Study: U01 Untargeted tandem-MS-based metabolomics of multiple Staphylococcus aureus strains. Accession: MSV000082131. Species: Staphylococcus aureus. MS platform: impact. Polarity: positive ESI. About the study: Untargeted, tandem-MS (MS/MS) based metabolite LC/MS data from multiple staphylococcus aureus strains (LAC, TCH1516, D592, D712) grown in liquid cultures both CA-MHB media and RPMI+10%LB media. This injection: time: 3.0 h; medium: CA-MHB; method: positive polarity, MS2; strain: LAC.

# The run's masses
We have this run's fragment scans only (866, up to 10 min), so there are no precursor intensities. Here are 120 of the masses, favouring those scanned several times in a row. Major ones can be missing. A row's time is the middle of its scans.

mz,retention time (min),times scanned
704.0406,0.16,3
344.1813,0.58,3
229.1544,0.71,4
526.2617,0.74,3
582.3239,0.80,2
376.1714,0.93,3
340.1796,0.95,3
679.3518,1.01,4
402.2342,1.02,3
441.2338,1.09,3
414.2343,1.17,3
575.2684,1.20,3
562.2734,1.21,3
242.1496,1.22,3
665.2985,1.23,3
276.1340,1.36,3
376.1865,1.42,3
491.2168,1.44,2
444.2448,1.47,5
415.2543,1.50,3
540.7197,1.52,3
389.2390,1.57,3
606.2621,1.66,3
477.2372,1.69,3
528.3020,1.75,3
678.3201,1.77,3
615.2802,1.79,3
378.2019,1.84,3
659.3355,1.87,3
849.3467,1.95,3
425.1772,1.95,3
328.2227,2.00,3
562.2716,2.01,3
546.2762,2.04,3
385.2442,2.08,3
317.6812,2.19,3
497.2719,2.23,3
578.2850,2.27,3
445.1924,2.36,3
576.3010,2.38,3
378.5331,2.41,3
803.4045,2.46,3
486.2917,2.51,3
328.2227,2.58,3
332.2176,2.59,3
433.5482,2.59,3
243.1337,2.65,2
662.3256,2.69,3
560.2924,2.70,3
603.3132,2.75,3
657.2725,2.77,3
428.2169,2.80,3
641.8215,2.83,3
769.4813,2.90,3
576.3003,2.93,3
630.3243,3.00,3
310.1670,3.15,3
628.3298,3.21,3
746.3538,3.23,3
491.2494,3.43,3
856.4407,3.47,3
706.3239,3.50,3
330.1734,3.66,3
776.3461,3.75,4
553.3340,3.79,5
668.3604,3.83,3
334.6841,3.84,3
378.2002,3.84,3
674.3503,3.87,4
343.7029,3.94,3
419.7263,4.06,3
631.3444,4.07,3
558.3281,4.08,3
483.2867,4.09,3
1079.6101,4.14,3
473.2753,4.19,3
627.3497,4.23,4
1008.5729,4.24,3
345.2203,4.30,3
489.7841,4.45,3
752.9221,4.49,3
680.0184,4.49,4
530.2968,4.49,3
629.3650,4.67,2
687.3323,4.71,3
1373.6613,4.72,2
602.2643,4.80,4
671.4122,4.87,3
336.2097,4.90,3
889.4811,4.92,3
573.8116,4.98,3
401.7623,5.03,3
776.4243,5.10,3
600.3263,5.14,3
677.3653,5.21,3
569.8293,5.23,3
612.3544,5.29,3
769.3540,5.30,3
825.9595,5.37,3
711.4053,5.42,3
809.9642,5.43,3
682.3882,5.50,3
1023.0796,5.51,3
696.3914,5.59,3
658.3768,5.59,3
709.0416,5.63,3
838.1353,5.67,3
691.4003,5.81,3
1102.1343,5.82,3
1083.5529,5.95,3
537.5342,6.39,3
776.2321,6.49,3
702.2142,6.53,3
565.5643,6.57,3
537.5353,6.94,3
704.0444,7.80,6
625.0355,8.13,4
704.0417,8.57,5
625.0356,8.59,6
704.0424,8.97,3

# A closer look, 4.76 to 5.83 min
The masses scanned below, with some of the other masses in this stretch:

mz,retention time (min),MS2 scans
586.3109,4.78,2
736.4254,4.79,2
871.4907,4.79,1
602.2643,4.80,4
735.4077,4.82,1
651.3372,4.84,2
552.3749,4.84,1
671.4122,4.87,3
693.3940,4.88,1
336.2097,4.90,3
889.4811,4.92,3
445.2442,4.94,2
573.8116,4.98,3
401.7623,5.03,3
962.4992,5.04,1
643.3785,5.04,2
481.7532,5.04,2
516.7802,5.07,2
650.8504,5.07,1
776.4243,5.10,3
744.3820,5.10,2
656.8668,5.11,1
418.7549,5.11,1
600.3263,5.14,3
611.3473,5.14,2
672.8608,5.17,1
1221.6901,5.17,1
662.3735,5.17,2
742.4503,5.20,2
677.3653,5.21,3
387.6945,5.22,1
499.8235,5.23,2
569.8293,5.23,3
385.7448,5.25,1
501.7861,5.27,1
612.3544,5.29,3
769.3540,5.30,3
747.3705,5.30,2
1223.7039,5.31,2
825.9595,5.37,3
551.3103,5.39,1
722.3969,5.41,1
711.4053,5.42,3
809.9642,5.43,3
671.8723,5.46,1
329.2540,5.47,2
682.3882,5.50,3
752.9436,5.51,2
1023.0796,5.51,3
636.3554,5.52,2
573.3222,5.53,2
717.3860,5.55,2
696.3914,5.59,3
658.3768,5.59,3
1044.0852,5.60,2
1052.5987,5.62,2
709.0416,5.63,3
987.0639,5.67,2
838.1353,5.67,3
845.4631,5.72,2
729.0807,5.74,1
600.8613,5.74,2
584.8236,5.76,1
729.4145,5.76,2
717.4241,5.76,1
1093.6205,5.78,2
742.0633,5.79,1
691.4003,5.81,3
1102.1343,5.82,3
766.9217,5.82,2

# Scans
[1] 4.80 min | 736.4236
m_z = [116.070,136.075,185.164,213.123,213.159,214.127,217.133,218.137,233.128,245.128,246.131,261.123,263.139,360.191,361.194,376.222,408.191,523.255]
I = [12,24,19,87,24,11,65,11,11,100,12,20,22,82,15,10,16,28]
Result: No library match. Formula: undetermined. Fragments with one fitting formula: 116.070 C5H10NO2+.

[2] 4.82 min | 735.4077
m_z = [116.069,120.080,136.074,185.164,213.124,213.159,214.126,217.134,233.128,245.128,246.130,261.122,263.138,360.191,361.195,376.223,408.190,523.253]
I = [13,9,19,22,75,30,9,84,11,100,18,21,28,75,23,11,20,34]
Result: Tentatively CC(C)CC(N)C(=O)NC(C(=O)NC(Cc1ccc(O)cc1)C(=O)N1CCCC1C(=O)NC(Cc1ccccc1)C(=O)N1CCCC1C(=O)O)C(C)C or a related isomer (C39H54N6O8, [M+H]+).
Annotated peaks: 116.069 C5H10NO2+; 120.080 C8H10N+; 136.074 C8H10NO+; 185.164 C10H21N2O+; 213.124 C10H17N2O3+; 213.159 C11H21N2O2+; 217.134 C13H17N2O+; 233.128 C13H17N2O2+; 245.128 C14H17N2O2+; 261.122 C14H17N2O3+; 263.138 C14H19N2O3+; 408.190 C23H26N3O4+; 523.253 C28H35N4O6+
Chance of each structure for C39H54N6O8 [M+H]+: CC(C)CC(N)C(=O)NC(C(=O)NC(Cc1ccc(O)cc1)C(=O)N1CCCC1C(=O)NC(Cc1ccccc1)C(=O)N1CCCC1C(=O)O)C(C)C, p=38%; CCC(C)C(NC(=O)C(N)C(C)C)C(=O)NC(Cc1ccc(O)cc1)C(=O)N1CCCC1C(=O)NC(Cc1ccccc1)C(=O)N1CCCC1C(=O)O (in silico), p=3%; other, p=59%

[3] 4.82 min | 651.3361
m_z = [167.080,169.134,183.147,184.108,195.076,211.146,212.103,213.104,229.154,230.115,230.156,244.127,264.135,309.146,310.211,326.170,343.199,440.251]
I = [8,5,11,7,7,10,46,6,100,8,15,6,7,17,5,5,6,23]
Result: Likely formula C30H46N6O10 ([M+H]+, ion C30H47N6O10+). A better scan would help confirm this.
Annotated peaks: 167.080 C8H11N2O2+; 169.134 C9H17N2O+; 183.147 C10H19N2O+; 184.108 C8H14N3O2+; 195.076 C9H11N2O3+; 211.146 C16H19+; 212.103 C9H14N3O3+; 229.154 C11H21N2O3+; 230.115 C14H16NO2+; 244.127 C10H18N3O4+; 310.211 C16H28N3O3+; 326.170 C15H24N3O5+; 343.199 C20H27N2O3+

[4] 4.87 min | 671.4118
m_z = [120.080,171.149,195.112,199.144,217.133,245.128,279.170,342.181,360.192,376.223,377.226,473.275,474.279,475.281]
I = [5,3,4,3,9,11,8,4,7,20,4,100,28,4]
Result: Tentatively CC(C)CC(NC(=O)C(Cc1ccccc1)NC(=O)C1CCCN1C(=O)C1CCCN1C(=O)C(NC(=O)C(N)C(C)C)C(C)C)C(=O)O or a related isomer (C35H54N6O7, [M+H]+). Class: Polypeptides.
Annotated peaks: 120.080 C8H10N+; 217.133 C13H17N2O+; 245.128 C14H17N2O2+; 279.170 C15H23N2O3+; 473.275 C25H37N4O5+ (C10H18N2O2 lost)

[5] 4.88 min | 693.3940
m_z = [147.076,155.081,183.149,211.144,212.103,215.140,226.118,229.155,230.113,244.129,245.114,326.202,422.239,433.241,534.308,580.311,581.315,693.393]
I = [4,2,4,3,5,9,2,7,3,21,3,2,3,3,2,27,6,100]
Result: Elutes with scan 4, and the two masses fit one molecule, C35H54N6O7, as [M+H]+ there and [M+Na]+ here. Tentatively CC(C)CC(NC(=O)C(Cc1ccccc1)NC(=O)C1CCCN1C(=O)C1CCCN1C(=O)C(NC(=O)C(N)C(C)C)C(C)C)C(=O)O or a related isomer (C35H54N6O7, [M+Na]+). Class: Polypeptides. This ion alone may not settle the call.
Annotated peaks: 147.076 C5H11N2O3+; 183.149 C10H19N2O+; 693.393 precursor

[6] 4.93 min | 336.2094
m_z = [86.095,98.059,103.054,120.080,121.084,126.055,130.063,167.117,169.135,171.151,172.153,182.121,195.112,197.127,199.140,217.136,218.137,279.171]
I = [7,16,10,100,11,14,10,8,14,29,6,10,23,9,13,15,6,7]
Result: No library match. Formula: undetermined. Fragments with one fitting formula: 126.055 C6H8NO2+, 120.080 C8H10N+, 103.054 C8H7+, 86.095 C5H12N+. Often a marker: 120.080 (phenylalanine immonium); isomers are possible.

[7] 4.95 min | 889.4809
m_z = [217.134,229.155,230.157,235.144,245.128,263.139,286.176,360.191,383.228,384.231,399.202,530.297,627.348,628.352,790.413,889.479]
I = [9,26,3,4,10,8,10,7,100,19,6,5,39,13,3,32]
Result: Tentatively CCC(C)C(NC(=O)C1CCCN1C(=O)CNC(=O)C1CCCN1C(=O)C(Cc1ccccc1)NC(=O)C1CCCN1C(=O)C(Cc1ccc(O)cc1)NC(=O)C(N)C(C)C)C(=O)O or a related isomer (C46H64N8O10, [M+H]+). Class: Carboxylic acids and derivatives.
Annotated peaks: 217.134 C13H17N2O+; 229.155 C11H21N2O3+; 245.128 C14H17N2O2+; 263.139 C14H19N2O3+; 889.479 precursor
Chance of each structure for C46H64N8O10 [M+H]+: CCC(C)C(NC(=O)C1CCCN1C(=O)CNC(=O)C1CCCN1C(=O)C(Cc1ccccc1)NC(=O)C1CCCN1C(=O)C(Cc1ccc(O)cc1)NC(=O)C(N)C(C)C)C(=O)O, p=38%; other, p=62%

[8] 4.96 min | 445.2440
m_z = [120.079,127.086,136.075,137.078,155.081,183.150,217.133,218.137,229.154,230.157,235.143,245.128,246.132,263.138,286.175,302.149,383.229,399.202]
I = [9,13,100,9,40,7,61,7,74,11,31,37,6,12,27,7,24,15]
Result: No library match. Tentative formulas, best first: C23H33N4O5+, score 0.14. Mass differences fit C2H6O to 399.202.

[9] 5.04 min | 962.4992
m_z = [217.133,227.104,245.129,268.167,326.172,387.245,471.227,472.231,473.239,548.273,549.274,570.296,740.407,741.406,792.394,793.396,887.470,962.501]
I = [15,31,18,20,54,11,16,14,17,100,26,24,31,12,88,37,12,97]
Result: Likely formula C48H67N9O12 ([M+H]+, ion C48H68N9O12+).
Annotated peaks: 217.133 C13H17N2O+; 268.167 C18H22NO+; 962.501 precursor
Chance of each structure for C48H67N9O12 [M+H]+: CC(NC(=O)C(N)C(C)C)C(=O)N1CCCC1C(=O)NC(Cc1ccccc1)C(=O)N1CCCC1C(=O)NC(CCC(=O)O)C(=O)NC(C(=O)NC(Cc1ccccc1)C(=O)NCC(=O)O)C(C)C (in silico), p=14%; other, p=86%

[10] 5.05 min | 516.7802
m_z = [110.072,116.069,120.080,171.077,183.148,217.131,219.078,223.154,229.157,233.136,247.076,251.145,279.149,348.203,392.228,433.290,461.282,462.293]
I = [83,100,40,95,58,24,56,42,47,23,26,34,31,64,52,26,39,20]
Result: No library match. Formula: undetermined. Fragments with one fitting formula: 116.069 C5H10NO2+.

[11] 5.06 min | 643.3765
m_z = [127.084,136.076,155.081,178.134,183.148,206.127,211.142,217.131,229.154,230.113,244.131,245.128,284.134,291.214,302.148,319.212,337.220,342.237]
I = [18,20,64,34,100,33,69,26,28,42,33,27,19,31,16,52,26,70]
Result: Likely formula C33H50N6O7 ([M+H]+, ion C33H51N6O7+).
Annotated peaks: 136.076 C8H10NO+; 155.081 C7H11N2O2+; 183.148 C10H19N2O+; 206.127 C11H16N3O+; 211.142 C11H19N2O2+; 229.154 C11H21N2O3+; 230.113 C9H16N3O4+; 245.128 C14H17N2O2+; 284.134 C11H18N5O4+; 302.148 C16H20N3O3+; 342.237 C17H32N3O4+
Chance of each structure for C33H50N6O7 [M+H]+: CCC(C)C(NC(=O)C(NC(=O)C1CCCN1C(=O)C(Cc1ccccc1)NC(=O)C1CCCN1C(=O)CN)C(C)CC)C(=O)O, p=9%; CCC(C)C(NC(=O)C1CCCN1C(=O)C(Cc1ccccc1)NC(=O)C1CCCN1C(=O)CN)C(=O)NC(CC(C)C)C(=O)O, p=3%; other, p=88%

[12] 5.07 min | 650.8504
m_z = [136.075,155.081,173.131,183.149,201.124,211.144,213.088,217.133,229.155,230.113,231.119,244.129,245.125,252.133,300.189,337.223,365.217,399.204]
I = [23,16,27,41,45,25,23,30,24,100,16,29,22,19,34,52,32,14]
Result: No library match. Formula: undetermined.

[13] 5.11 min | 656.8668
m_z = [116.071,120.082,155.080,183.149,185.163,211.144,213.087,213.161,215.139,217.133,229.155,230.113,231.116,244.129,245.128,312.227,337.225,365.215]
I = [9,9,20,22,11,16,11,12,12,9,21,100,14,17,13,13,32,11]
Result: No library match. Formula: undetermined. Fragments with one fitting formula: 116.071 C5H10NO2+.

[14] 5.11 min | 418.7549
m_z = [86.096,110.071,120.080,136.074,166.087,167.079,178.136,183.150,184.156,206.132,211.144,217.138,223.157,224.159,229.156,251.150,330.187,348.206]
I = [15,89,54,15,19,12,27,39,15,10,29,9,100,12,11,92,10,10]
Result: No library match. Formula: undetermined. Fragments with one fitting formula: 120.080 C8H10N+, 86.096 C5H12N+. Often a marker: 120.080 (phenylalanine immonium); isomers are possible.

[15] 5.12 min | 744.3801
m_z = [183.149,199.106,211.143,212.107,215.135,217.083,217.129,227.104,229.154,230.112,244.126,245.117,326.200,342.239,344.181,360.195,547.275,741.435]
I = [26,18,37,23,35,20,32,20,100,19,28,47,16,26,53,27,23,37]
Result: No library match. Formula: undetermined.

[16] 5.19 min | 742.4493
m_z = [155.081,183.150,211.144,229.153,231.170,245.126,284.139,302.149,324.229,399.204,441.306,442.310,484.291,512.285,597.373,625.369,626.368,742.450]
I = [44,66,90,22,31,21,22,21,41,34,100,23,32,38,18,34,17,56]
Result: Tentatively CCC(C)C(NC(=O)C(NC(=O)C1CCCN1C(=O)C(Cc1ccccc1)NC(=O)C1CCCN1C(=O)CN)C(C)CC)C(=O)NC(C(=O)O)C(C)C or a related isomer (C38H59N7O8, [M+H]+).
Annotated peaks: 155.081 C7H11N2O2+; 211.144 C11H19N2O2+; 229.153 C11H21N2O3+; 231.170 C11H23N2O3+; 302.149 C16H20N3O3+; 512.285 C27H38N5O5+; 742.450 precursor
Chance of each structure for C38H59N7O8 [M+H]+: CCC(C)C(NC(=O)C(NC(=O)C1CCCN1C(=O)C(Cc1ccccc1)NC(=O)C1CCCN1C(=O)CN)C(C)CC)C(=O)NC(C(=O)O)C(C)C, p=42%; CCC(C)C(NC(=O)C1CCCN1C(=O)C(Cc1ccccc1)NC(=O)C1CCCN1C(=O)CN)C(=O)NC(CC(C)C)C(=O)NC(C(=O)O)C(C)C, p=12%; other, p=46%

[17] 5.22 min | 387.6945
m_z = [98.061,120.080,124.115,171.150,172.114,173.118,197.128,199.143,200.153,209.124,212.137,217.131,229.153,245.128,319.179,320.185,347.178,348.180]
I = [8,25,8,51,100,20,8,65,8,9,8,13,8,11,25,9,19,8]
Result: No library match. Formula: undetermined. Fragments with one fitting formula: 171.150 C9H19N2O+, 120.080 C8H10N+, 98.061 C5H8NO+. Often a marker: 120.080 (phenylalanine immonium); isomers are possible.

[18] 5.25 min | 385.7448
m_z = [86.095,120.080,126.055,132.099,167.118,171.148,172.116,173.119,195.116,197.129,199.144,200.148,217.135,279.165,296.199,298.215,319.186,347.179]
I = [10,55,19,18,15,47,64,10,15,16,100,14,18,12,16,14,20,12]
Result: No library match. Formula: undetermined. Fragments with one fitting formula: 126.055 C6H8NO2+, 120.080 C8H10N+, 86.095 C5H12N+. Often a marker: 120.080 (phenylalanine immonium); isomers are possible.

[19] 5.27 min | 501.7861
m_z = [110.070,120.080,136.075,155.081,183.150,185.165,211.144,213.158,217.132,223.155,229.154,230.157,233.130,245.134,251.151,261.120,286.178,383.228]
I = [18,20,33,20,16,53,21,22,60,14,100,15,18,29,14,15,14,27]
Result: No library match. Formula: undetermined. Fragments with one fitting formula: 120.080 C8H10N+. Often a marker: 120.080 (phenylalanine immonium); isomers are possible.

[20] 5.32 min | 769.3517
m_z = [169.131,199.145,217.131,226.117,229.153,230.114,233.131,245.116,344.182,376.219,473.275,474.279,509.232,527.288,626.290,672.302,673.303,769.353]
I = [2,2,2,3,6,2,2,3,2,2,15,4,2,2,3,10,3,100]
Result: Likely formula C39H50N6O9 ([M+Na]+, ion C39H50N6NaO9+). This ion alone may not settle the call.

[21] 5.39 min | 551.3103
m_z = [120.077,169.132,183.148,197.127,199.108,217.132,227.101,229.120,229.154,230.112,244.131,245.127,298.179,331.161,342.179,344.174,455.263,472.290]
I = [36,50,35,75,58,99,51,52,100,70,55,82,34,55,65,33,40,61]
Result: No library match. Formula: undetermined.

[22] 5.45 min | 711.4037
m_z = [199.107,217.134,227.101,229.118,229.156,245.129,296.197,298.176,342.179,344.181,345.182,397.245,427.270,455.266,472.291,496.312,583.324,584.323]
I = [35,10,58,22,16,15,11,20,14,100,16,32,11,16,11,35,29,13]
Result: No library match. Formula: undetermined.

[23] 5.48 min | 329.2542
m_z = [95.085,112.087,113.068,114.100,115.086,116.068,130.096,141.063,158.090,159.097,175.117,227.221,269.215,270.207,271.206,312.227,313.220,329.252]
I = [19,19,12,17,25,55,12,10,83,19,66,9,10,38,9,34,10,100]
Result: Tentatively C10:0 N-Acyl Arginine, CCCCCCCCCC(=O)NC(CCCNC(=N)N)C(=O)O or a related isomer (C16H32N4O3, [M+H]+). The candidate was generated in silico.
Annotated peaks: 95.085 C7H11+; 112.087 C5H10N3+; 115.086 C5H11N2O+; 130.096 C5H12N3O+ (C11H21NO2 lost); 175.117 C6H15N4O2+ (C10H18O lost); 227.221 C12H27N4+ (C4H6O3 lost); 270.207 C15H28NO3+ (CH5N3 lost); 312.227 C16H30N3O3+ (NH3 lost); 313.220 C15H29N4O3+ (CH4 lost); 329.252 precursor

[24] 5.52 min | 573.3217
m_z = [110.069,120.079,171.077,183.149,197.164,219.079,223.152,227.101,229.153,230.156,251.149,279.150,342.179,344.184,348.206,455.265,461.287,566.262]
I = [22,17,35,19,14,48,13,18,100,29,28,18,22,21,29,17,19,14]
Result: Best ion formula, uncertain: C25H45N6O9+.
Annotated peaks: 110.069 C5H8N3+; 120.079 C8H10N+; 183.149 C10H19N2O+; 197.164 C11H21N2O+; 219.079 C16H11O+; 223.152 C10H23O5+; 229.153 C11H21N2O3+; 279.150 C18H19N2O+; 348.206 C22H26N3O+

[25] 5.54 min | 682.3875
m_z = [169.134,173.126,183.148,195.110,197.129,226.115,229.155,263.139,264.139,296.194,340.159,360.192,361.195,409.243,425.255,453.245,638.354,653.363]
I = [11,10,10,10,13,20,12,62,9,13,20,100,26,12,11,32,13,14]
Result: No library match. Formula: undetermined. Fragments with one fitting formula: 169.134 C9H17N2O+.

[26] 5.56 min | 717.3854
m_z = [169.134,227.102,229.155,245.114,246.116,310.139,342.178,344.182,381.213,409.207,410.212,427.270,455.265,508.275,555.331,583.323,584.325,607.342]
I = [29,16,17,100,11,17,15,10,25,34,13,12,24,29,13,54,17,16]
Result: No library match. Formula: undetermined. Mass differences fit C6H10O5 to 555.331.

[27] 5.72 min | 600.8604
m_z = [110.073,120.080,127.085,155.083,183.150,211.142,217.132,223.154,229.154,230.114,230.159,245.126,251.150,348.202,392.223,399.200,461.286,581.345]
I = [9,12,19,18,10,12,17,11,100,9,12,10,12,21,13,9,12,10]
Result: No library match. Formula: undetermined. Fragments with one fitting formula: 120.080 C8H10N+.

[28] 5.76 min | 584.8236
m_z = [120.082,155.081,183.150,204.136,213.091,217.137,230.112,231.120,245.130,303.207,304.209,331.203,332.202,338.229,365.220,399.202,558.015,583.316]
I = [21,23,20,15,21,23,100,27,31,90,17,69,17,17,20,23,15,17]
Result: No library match. Formula: undetermined.

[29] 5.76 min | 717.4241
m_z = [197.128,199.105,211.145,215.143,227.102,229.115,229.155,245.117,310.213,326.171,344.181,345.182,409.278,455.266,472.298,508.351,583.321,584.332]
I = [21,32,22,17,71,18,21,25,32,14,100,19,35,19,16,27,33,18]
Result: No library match. Formula: undetermined.

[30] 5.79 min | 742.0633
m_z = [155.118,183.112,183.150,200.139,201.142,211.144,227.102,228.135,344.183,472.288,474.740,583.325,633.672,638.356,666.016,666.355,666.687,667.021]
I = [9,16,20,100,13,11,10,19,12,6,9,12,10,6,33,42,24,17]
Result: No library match. Formula: undetermined. Fragments with one fitting formula: 155.118 C8H15N2O+.

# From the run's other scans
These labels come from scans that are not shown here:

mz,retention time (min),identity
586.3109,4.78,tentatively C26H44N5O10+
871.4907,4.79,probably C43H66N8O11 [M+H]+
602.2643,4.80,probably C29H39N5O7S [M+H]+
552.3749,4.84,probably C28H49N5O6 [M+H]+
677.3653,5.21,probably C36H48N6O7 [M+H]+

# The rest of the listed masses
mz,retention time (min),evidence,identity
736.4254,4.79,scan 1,unassigned
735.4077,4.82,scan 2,"tentatively CC(C)CC(N)C(=O)NC(C(=O)NC(Cc1ccc(O)cc1)C(=O)N1CCCC1C(=O)NC(Cc1ccccc1)C(=O)N1CCCC1C(=O)O)C(C)C or an isomer, C39H54N6O8 [M+H]+"
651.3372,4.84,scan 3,probably C30H46N6O10 [M+H]+
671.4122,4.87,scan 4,"tentatively CC(C)CC(NC(=O)C(Cc1ccccc1)NC(=O)C1CCCN1C(=O)C1CCCN1C(=O)C(NC(=O)C(N)C(C)C)C(C)C)C(=O)O or an isomer, C35H54N6O7 [M+H]+"
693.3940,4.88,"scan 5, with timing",probably [M+Na]+ of the molecule that gives 671.4122 (C35H54N6O7)
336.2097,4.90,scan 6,unassigned
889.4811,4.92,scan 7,"tentatively CCC(C)C(NC(=O)C1CCCN1C(=O)CNC(=O)C1CCCN1C(=O)C(Cc1ccccc1)NC(=O)C1CCCN1C(=O)C(Cc1ccc(O)cc1)NC(=O)C(N)C(C)C)C(=O)O or an isomer, C46H64N8O10 [M+H]+"
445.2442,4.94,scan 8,unassigned
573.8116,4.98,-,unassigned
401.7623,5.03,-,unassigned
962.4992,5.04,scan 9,probably C48H67N9O12 [M+H]+
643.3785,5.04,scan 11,probably C33H50N6O7 [M+H]+
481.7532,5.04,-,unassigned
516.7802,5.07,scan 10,unassigned
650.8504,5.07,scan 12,unassigned
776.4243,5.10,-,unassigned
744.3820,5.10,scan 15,unassigned
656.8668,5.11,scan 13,unassigned
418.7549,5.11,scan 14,unassigned
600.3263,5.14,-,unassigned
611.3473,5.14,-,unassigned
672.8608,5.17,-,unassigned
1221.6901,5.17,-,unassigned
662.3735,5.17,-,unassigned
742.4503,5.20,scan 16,"tentatively CCC(C)C(NC(=O)C(NC(=O)C1CCCN1C(=O)C(Cc1ccccc1)NC(=O)C1CCCN1C(=O)CN)C(C)CC)C(=O)NC(C(=O)O)C(C)C or an isomer, C38H59N7O8 [M+H]+"
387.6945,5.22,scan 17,unassigned
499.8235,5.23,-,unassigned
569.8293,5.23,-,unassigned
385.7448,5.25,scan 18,unassigned
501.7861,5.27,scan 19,unassigned
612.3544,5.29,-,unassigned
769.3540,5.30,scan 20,probably C39H50N6O9 [M+Na]+
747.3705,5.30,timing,probably [M+H]+ of the molecule that gives 769.3540 (C39H50N6O9)
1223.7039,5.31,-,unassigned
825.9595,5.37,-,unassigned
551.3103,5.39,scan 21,unassigned
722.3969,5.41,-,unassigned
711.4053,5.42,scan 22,unassigned
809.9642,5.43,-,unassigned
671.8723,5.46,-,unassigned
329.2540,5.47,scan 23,"tentatively C10:0 N-Acyl Arginine or an isomer, C16H32N4O3 [M+H]+"
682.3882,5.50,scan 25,unassigned
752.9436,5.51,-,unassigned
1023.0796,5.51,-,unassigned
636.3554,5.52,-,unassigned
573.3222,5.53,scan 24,tentatively C25H45N6O9+
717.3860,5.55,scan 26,unassigned
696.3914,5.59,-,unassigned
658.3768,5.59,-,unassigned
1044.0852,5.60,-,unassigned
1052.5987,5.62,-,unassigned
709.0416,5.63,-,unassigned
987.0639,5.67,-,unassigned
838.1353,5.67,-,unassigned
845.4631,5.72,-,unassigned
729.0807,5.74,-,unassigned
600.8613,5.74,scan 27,unassigned
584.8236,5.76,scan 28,unassigned
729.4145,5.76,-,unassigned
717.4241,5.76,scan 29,unassigned
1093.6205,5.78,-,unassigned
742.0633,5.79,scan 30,unassigned
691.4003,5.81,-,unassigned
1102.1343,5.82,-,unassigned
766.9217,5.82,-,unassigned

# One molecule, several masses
- At 4.87 min, 2 masses probably come from one molecule, tentatively CC(C)CC(NC(=O)C(Cc1ccccc1)NC(=O)C1CCCN1C(=O)C1CCCN1C(=O)C(NC(=O)C(N)C(C)C)C(C)C)C(=O)O or an isomer (C35H54N6O7): 671.4122 [M+H]+ and 693.3940 [M+Na]+.
- At 5.30 min, 2 masses probably come from one molecule, C39H50N6O9: 769.3540 [M+Na]+ and 747.3705 [M+H]+.